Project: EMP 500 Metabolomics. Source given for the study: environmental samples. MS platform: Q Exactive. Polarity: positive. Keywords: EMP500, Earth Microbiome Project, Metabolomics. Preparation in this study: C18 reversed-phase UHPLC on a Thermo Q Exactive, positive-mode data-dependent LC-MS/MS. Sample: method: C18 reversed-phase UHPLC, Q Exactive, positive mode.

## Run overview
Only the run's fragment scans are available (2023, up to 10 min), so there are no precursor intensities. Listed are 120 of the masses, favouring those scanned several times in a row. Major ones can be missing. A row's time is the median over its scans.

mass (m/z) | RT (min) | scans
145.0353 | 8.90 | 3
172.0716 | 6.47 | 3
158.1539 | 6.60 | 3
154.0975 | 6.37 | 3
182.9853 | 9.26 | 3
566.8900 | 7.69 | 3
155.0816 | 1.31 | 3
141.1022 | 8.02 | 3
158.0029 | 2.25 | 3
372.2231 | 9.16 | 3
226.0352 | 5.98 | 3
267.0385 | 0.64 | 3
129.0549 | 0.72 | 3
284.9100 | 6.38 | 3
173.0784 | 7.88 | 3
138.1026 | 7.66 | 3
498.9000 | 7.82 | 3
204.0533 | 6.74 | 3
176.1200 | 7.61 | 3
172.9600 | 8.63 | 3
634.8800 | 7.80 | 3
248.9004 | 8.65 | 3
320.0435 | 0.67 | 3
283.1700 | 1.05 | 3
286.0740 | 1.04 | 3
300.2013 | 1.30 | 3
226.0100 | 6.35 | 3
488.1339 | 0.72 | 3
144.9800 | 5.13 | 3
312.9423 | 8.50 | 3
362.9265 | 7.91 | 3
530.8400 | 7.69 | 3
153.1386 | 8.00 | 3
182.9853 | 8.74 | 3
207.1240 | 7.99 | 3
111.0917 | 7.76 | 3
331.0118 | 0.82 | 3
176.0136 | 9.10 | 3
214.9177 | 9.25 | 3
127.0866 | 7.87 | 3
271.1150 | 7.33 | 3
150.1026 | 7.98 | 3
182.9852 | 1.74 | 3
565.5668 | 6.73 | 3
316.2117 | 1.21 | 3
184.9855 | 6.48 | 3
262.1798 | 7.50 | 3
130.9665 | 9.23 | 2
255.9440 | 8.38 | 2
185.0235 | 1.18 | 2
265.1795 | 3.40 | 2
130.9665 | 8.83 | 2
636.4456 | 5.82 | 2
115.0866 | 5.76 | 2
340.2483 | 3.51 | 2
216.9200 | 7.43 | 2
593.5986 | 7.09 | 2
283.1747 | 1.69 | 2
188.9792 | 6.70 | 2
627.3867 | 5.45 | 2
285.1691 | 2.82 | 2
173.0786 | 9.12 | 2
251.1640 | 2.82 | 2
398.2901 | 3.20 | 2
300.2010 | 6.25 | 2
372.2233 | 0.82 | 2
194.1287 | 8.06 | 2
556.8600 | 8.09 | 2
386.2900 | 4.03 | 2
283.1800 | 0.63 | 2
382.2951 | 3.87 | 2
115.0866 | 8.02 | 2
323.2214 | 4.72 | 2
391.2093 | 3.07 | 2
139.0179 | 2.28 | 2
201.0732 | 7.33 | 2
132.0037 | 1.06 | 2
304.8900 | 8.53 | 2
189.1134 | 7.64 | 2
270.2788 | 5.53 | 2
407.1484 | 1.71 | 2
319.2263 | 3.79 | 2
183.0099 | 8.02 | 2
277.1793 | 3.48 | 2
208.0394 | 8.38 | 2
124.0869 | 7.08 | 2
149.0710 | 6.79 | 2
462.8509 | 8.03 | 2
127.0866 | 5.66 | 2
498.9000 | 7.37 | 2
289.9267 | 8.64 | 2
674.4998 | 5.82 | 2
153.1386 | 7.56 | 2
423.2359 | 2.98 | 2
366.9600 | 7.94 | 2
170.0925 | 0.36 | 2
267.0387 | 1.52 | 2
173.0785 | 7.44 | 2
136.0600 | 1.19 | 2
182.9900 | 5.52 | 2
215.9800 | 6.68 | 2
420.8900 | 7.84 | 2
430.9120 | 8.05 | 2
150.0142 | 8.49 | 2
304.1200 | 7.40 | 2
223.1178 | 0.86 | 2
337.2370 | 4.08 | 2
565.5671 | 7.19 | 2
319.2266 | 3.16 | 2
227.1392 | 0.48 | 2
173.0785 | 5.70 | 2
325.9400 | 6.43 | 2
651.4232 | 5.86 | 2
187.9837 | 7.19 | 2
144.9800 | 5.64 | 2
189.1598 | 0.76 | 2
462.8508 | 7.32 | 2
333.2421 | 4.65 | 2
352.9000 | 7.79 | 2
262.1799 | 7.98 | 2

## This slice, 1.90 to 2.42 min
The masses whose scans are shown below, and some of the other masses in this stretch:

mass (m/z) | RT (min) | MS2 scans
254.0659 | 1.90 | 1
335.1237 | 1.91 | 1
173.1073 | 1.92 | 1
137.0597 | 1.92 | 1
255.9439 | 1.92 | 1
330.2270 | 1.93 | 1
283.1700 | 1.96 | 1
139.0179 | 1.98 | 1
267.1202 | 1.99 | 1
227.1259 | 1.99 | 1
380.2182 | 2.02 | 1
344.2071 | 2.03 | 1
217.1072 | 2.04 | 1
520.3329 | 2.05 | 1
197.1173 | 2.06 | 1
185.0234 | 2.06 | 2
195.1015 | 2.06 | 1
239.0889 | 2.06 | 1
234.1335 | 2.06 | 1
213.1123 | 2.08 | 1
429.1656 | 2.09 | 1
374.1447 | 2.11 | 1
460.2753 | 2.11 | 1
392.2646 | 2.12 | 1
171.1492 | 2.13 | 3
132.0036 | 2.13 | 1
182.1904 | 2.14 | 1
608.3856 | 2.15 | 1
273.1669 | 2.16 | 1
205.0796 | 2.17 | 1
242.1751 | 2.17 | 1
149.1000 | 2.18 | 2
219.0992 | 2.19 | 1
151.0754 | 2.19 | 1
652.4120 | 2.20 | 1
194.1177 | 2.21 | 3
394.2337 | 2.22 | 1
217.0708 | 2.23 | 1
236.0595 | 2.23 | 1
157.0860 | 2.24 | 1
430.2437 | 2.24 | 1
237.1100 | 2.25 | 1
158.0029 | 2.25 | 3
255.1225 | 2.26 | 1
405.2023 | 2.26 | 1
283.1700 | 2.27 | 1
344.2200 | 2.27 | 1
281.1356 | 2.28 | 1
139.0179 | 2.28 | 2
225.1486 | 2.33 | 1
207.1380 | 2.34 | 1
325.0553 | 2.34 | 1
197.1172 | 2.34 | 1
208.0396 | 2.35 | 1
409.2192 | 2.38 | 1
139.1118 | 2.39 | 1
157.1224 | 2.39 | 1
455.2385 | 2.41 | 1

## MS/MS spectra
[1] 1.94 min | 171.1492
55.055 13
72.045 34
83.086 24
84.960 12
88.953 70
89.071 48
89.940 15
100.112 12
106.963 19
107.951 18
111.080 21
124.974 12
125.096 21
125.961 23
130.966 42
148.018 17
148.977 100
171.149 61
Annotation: Best ion formula, uncertain: C9H19N2O+. Much of the strong signal is not assigned to this ion.

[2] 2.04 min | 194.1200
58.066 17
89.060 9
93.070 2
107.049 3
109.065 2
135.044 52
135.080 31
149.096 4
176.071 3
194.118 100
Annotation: C11H16NO2+; most likely C11H15NO2 as [M+H]+. No structure assigned. Confidence 0.80.
Annotated peaks: 58.066 C3H8N+; 93.070 C7H9+; 107.049 C7H7O+ loss of C4H9NO; 109.065 C7H9O+ loss of C4H7NO; 135.044 C8H7O2+ loss of C3H9N; 135.080 C9H11O+ loss of C2H5NO; 149.096 C10H13O+ loss of CH3NO; 194.118 C11H16NO2+ precursor
Candidates for C11H15NO2 [M+H]+, with the chance of each: Butyl 4-aminobenzoate, CCCCOC(=O)c1ccc(N)cc1, p=0.20; pentyl pyridine-4-carboxylate, CCCCCOC(=O)c1ccncc1, p=0.04; something else, p=0.76

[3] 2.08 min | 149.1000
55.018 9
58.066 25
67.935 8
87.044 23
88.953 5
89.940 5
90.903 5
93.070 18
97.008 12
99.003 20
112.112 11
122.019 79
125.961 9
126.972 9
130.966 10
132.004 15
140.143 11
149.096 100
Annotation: Best ion formula, uncertain: C7H17OS+. This scan alone may not settle the call. Much of the strong signal is not assigned to this ion.

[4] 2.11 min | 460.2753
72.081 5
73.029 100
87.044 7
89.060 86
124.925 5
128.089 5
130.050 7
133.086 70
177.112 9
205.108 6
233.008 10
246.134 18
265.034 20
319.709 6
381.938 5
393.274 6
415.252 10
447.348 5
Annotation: C19H42NO11+; most likely C19H38O11 as [M+NH4]+. No structure assigned. Confidence 0.94. Likely class: Carboxylic acids and derivatives.
Annotated peaks: 73.029 C3H5O2+; 87.044 C4H7O2+; 89.060 C4H9O2+; 133.086 C6H13O3+; 177.112 C8H17O4+; 205.108 C9H17O5+; 246.134 C11H20NO5+; 415.252 C18H39O10+ loss of CH3NO
Candidates for C19H38O11 [M+NH4]+, with the chance of each: O=COCCOCCOCCOCCOCCOCCOCCOCCOCCO (in silico), p=0.21; something else, p=0.79

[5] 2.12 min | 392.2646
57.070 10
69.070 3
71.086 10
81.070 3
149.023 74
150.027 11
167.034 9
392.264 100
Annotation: Best ion formula, uncertain: C19H38NO7+. This spectrum alone may not be enough to confirm it. Confidence 0.67.
Annotated peaks: 57.070 C4H9+; 69.070 C5H9+; 71.086 C5H11+; 81.070 C6H9+; 149.023 C8H5O3+; 167.034 C8H7O4+; 392.264 C19H38NO7+ precursor

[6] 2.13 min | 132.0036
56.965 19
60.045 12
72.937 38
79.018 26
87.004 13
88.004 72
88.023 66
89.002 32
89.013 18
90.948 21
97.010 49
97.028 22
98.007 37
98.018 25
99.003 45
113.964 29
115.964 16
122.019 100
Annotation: Unknown.

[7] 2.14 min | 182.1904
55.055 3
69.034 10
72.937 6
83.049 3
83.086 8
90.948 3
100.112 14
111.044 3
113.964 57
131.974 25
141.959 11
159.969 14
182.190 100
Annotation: Best ion formula, uncertain: C12H24N+. Much of the strong signal is not assigned to this ion.

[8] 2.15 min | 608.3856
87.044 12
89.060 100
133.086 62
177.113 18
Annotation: [M+NH4]+ of C26H54O14: HO-PEG13-OH, OCCOCCOCCOCCOCCOCCOCCOCCOCCOCCOCCOCCOCCO. Confidence 0.97. Likely class: Organooxygen compounds.
Annotated peaks: 87.044 C4H7O2+; 89.060 C4H9O2+ from *CCOCCO; 133.086 C6H13O3+ from *CCOCCOCCO; 177.113 C8H17O4+ from *CCOCCOCCOCCO
Candidates for C26H54O14 [M+NH4]+, with the chance of each: HO-PEG13-OH, OCCOCCOCCOCCOCCOCCOCCOCCOCCOCCOCCOCCOCCO, p=0.97; something else, p=0.03

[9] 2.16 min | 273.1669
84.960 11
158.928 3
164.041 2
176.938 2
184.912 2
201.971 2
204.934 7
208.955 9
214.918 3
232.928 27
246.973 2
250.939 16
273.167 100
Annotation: Reads as inorganic or metal-containing ion. Confidence 0.80.

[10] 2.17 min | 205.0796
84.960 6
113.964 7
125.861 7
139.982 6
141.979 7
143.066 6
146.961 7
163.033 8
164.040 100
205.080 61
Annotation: C11H13N2S+; most likely C11H12N2S as [M+H]+. No structure assigned. This scan alone may not settle the call. Confidence 0.85.
Annotated peaks: 163.033 C8H7N2S+ loss of C3H6; 164.040 C8H8N2S+•; 205.080 C11H13N2S+ precursor

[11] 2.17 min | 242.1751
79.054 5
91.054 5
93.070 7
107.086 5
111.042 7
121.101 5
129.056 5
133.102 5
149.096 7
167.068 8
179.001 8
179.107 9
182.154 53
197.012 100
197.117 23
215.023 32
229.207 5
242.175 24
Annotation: Best ion formula, uncertain: C13H24NO3+. This scan alone may not settle the call. Much of the strong signal is not assigned to this ion.

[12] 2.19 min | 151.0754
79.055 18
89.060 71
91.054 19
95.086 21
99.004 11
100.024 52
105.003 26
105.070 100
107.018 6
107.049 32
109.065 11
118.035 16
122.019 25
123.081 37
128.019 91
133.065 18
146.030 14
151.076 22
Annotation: C9H11O2+; most likely C9H10O2 as [M+H]+. No structure assigned.

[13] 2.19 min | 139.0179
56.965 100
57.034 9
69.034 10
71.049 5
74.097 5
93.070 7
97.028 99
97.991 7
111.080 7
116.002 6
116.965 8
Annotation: Probably not a sample metabolite as such: calcium adduct ion, CaC4H7N2O+. This scan alone may not settle the call. Confidence 0.77.

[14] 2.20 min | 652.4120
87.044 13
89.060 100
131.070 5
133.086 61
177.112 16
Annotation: Likely HO-PEG14-OH, OCCOCCOCCOCCOCCOCCOCCOCCOCCOCCOCCOCCOCCOCCO (C28H58O15, [M+NH4]+). Confidence 0.86.
Annotated peaks: 87.044 C4H7O2+; 89.060 C4H9O2+ from *CCOCCO; 131.070 C6H11O3+; 133.086 C6H13O3+ from *CCOCCOCCO; 177.112 C8H17O4+ from *CCOCCOCCOCCO
Candidates for C28H58O15 [M+NH4]+, with the chance of each: HO-PEG14-OH, OCCOCCOCCOCCOCCOCCOCCOCCOCCOCCOCCOCCOCCOCCO, p=0.86; something else, p=0.14

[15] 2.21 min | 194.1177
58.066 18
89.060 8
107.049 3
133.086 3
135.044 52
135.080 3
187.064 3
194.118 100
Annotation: C11H16NO2+; most likely C11H16NO2 as [M]+. No structure assigned. Confidence 0.86.
Annotated peaks: 58.066 C3H8N+; 107.049 C7H7O+ loss of C4H9NO; 135.044 C8H7O2+ loss of C3H9N; 135.080 C9H11O+ loss of C2H5NO; 194.118 C11H16NO2+ precursor
Candidates for C11H16NO2 [M]+, with the chance of each: (4-carboxyphenyl)methyl-trimethylazanium, C[N+](C)(C)Cc1ccc(C(=O)O)cc1, p=0.57; (3-carboxyphenyl)methyl-trimethylazanium, C[N+](C)(C)Cc1cccc(C(=O)O)c1, p=0.06; something else, p=0.37

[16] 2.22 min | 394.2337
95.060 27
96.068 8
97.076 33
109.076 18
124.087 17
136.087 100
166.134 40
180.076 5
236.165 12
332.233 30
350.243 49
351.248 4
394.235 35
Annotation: Best ion formula, uncertain: C20H32N3O5+. This scan alone may not settle the call. Confidence 0.63.
Annotated peaks: 95.060 C5H7N2+; 97.076 C5H9N2+; 109.076 C6H9N2+; 124.087 C6H10N3+; 136.087 C7H10N3+; 166.134 C9H16N3+; 180.076 C8H10N3O2+; 236.165 C14H22NO2+; 332.233 C19H30N3O2+ loss of CH2O3; 350.243 C19H32N3O3+ loss of CO2; 394.235 C20H32N3O5+ precursor

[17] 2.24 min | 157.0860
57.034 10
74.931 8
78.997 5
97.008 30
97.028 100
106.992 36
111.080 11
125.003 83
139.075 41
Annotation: Composition C8H13O3+; not identified further. Confidence 0.95.
Annotated peaks: 57.034 C3H5O+; 97.028 C5H5O2+ loss of C3H8O; 111.080 C7H11O+ loss of CH2O2; 139.075 C8H11O2+ loss of H2O
Candidates for C8H12O3 [M+H]+, with the chance of each: 4-methyl-2-propoxy-2H-furan-5-one, CCCOC1C=C(C)C(=O)O1, p=0.06; 2-propan-2-yloxy-2H-pyran-5-one, CC(C)OC1C=CC(=O)CO1, p=0.05; CC1=CC(=O)OC1CC(C)O (in silico), p=0.04; something else, p=0.85

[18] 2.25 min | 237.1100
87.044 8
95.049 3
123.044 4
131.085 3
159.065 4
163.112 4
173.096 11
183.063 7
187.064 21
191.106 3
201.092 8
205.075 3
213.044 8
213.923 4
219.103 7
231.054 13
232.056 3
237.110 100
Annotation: Composition C11H18NaO4+; not identified further. Another ion of the same compound would help confirm this.

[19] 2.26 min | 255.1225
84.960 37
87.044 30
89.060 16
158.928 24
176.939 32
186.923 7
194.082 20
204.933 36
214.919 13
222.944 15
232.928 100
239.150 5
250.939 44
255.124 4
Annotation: Reads as inorganic or metal-containing ion. Confidence 0.80.

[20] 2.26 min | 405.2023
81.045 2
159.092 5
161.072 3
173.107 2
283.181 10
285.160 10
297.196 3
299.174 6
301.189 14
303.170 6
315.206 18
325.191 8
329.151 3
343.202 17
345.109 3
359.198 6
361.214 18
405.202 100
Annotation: Best ion formula, uncertain: C21H29N2O6+. Confidence 0.58.
Annotated peaks: 81.045 C4H5N2+; 159.092 C10H11N2+; 161.072 C9H9N2O+; 173.107 C11H13N2+; 283.181 C18H23N2O+; 285.160 C17H21N2O2+; 297.196 C19H25N2O+; 299.174 C18H23N2O2+; 301.189 C18H25N2O2+; 303.170 C17H23N2O3+; 315.206 C19H27N2O2+ loss of C2H2O4; 325.191 C20H25N2O2+ loss of CH4O4; 329.151 C18H21N2O4+ loss of C3H8O2; 343.202 C20H27N2O3+ loss of CH2O3; 359.198 C20H27N2O4+ loss of CH2O2; 361.214 C20H29N2O4+ loss of CO2; 405.202 C21H29N2O6+ precursor

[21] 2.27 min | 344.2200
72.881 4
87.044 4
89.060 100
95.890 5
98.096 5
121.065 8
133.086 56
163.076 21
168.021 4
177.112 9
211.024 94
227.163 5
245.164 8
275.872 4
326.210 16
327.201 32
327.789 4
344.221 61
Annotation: Neutral losses: H2O to 326.210. Fragments with one fitting formula: 98.096 C6H12N+, 89.060 C4H9O2+.

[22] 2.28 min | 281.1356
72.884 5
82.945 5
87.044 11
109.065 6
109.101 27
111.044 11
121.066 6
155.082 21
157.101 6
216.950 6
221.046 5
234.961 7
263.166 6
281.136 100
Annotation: C13H22NaO5+; most likely C13H22O5 as [M+Na]+. No structure assigned. This scan alone may not settle the call. Confidence 0.70.
Annotated peaks: 87.044 C4H7O2+; 109.065 C7H9O+; 109.101 C8H13+; 111.044 C6H7O2+; 121.066 C8H9O+; 157.101 C12H13+; 281.136 C13H22NaO5+ precursor

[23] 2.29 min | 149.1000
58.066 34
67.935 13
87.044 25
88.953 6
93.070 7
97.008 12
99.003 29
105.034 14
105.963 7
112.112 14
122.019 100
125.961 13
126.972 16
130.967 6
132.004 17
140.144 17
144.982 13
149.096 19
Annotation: Best ion formula, uncertain: C7H17OS+. This scan alone may not settle the call. Much of the strong signal is not assigned to this ion.

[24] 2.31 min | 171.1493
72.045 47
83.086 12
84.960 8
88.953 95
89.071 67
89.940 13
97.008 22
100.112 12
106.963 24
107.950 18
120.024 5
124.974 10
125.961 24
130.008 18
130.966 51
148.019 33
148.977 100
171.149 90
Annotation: C9H19N2O+; most likely C9H18N2O as [M+H]+. No structure assigned. Much of the strong signal is not assigned to this ion.

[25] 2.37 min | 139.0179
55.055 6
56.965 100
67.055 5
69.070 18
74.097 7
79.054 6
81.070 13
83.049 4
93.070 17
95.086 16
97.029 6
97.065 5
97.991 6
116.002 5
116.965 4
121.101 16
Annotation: Probably not a sample metabolite as such: calcium adduct ion, CaC4H7N2O+. Confidence 0.79.

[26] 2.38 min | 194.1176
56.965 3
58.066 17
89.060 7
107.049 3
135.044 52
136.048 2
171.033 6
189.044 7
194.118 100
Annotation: C11H16NO2+; most likely C11H16NO2 as [M]+. No structure assigned. Confidence 0.85.
Annotated peaks: 58.066 C3H8N+; 107.049 C7H7O+ loss of C4H9NO; 135.044 C8H7O2+ loss of C3H9N; 194.118 C11H16NO2+ precursor
Candidates for C11H16NO2 [M]+, with the chance of each: (4-carboxyphenyl)methyl-trimethylazanium, C[N+](C)(C)Cc1ccc(C(=O)O)cc1, p=0.57; (3-carboxyphenyl)methyl-trimethylazanium, C[N+](C)(C)Cc1cccc(C(=O)O)c1, p=0.06; something else, p=0.37

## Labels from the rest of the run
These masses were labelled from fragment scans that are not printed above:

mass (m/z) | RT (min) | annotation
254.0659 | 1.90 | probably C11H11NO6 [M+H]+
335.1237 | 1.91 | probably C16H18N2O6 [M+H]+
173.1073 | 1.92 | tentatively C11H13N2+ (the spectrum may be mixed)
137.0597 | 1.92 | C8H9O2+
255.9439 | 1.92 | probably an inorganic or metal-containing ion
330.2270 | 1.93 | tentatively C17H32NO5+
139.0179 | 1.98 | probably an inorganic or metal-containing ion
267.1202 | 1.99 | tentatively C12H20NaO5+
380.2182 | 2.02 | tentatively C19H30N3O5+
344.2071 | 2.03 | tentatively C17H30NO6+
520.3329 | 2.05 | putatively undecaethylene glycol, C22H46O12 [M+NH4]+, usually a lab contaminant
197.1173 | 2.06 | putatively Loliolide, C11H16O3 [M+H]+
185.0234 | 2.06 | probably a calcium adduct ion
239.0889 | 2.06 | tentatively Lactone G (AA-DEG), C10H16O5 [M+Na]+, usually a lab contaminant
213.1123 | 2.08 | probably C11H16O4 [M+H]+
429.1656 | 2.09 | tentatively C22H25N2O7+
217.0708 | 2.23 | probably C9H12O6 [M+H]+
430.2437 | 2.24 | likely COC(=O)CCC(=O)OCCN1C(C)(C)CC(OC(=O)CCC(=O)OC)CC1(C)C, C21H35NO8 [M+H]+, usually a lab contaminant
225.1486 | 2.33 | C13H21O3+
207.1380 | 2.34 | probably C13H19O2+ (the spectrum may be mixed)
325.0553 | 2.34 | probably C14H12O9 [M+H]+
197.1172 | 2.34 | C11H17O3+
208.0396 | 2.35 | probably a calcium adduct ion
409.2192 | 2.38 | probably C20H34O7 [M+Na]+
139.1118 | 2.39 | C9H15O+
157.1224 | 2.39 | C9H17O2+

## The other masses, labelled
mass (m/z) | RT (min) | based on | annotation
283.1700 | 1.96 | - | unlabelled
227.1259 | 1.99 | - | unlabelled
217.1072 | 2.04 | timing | probably [M+H]+ of the molecule that gives 239.0889 (tentatively Lactone G (AA-DEG)), usually a lab contaminant
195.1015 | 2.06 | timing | probably [M+H-H2O]+ of the molecule that gives 213.1123 (C11H16O4)
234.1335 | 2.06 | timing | probably [M+NH4]+ of the molecule that gives 239.0889 (tentatively Lactone G (AA-DEG)), usually a lab contaminant
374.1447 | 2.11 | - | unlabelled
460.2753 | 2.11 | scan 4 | probably C19H38O11 [M+NH4]+
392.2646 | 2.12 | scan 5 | tentatively C19H38NO7+
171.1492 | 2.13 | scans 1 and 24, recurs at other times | probably C9H18N2O [M+H]+ (the spectrum may be mixed) (perhaps background, or a peak's tail)
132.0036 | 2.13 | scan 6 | unlabelled
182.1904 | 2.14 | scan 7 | tentatively C12H24N+ (the spectrum may be mixed)
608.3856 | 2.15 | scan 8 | HO-PEG13-OH, C26H54O14 [M+NH4]+, usually a lab contaminant
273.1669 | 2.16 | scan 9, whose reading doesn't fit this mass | unlabelled
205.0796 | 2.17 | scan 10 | probably C11H12N2S [M+H]+
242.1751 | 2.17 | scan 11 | tentatively C13H24NO3+ (the spectrum may be mixed)
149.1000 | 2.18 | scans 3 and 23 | tentatively C7H17OS+ (the spectrum may be mixed)
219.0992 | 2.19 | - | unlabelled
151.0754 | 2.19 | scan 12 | probably C9H10O2 [M+H]+
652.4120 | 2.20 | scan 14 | likely HO-PEG14-OH, C28H58O15 [M+NH4]+, usually a lab contaminant
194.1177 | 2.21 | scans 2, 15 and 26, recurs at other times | probably C11H15NO2 [M+H]+ (perhaps background, or a peak's tail)
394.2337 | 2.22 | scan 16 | tentatively C20H32N3O5+
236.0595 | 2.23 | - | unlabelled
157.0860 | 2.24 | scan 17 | C8H13O3+
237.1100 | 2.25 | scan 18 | probably C11H18NaO4+
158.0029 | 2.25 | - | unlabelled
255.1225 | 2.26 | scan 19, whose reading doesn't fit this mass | unlabelled
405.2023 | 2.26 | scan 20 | tentatively C21H29N2O6+
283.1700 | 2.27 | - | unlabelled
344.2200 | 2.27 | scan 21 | unlabelled
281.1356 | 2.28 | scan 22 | probably C13H22O5 [M+Na]+
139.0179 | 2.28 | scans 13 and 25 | probably a calcium adduct ion
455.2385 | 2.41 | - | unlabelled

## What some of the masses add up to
- At 2.06 min, 3 masses probably come from one molecule, tentatively Lactone G (AA-DEG) (C10H16O5), usually a lab contaminant: 239.0889 [M+Na]+, 217.1072 [M+H]+ and 234.1335 [M+NH4]+.
- At 2.08 min, 2 masses probably come from one molecule, C11H16O4: 213.1123 [M+H]+ and 195.1015 [M+H-H2O]+.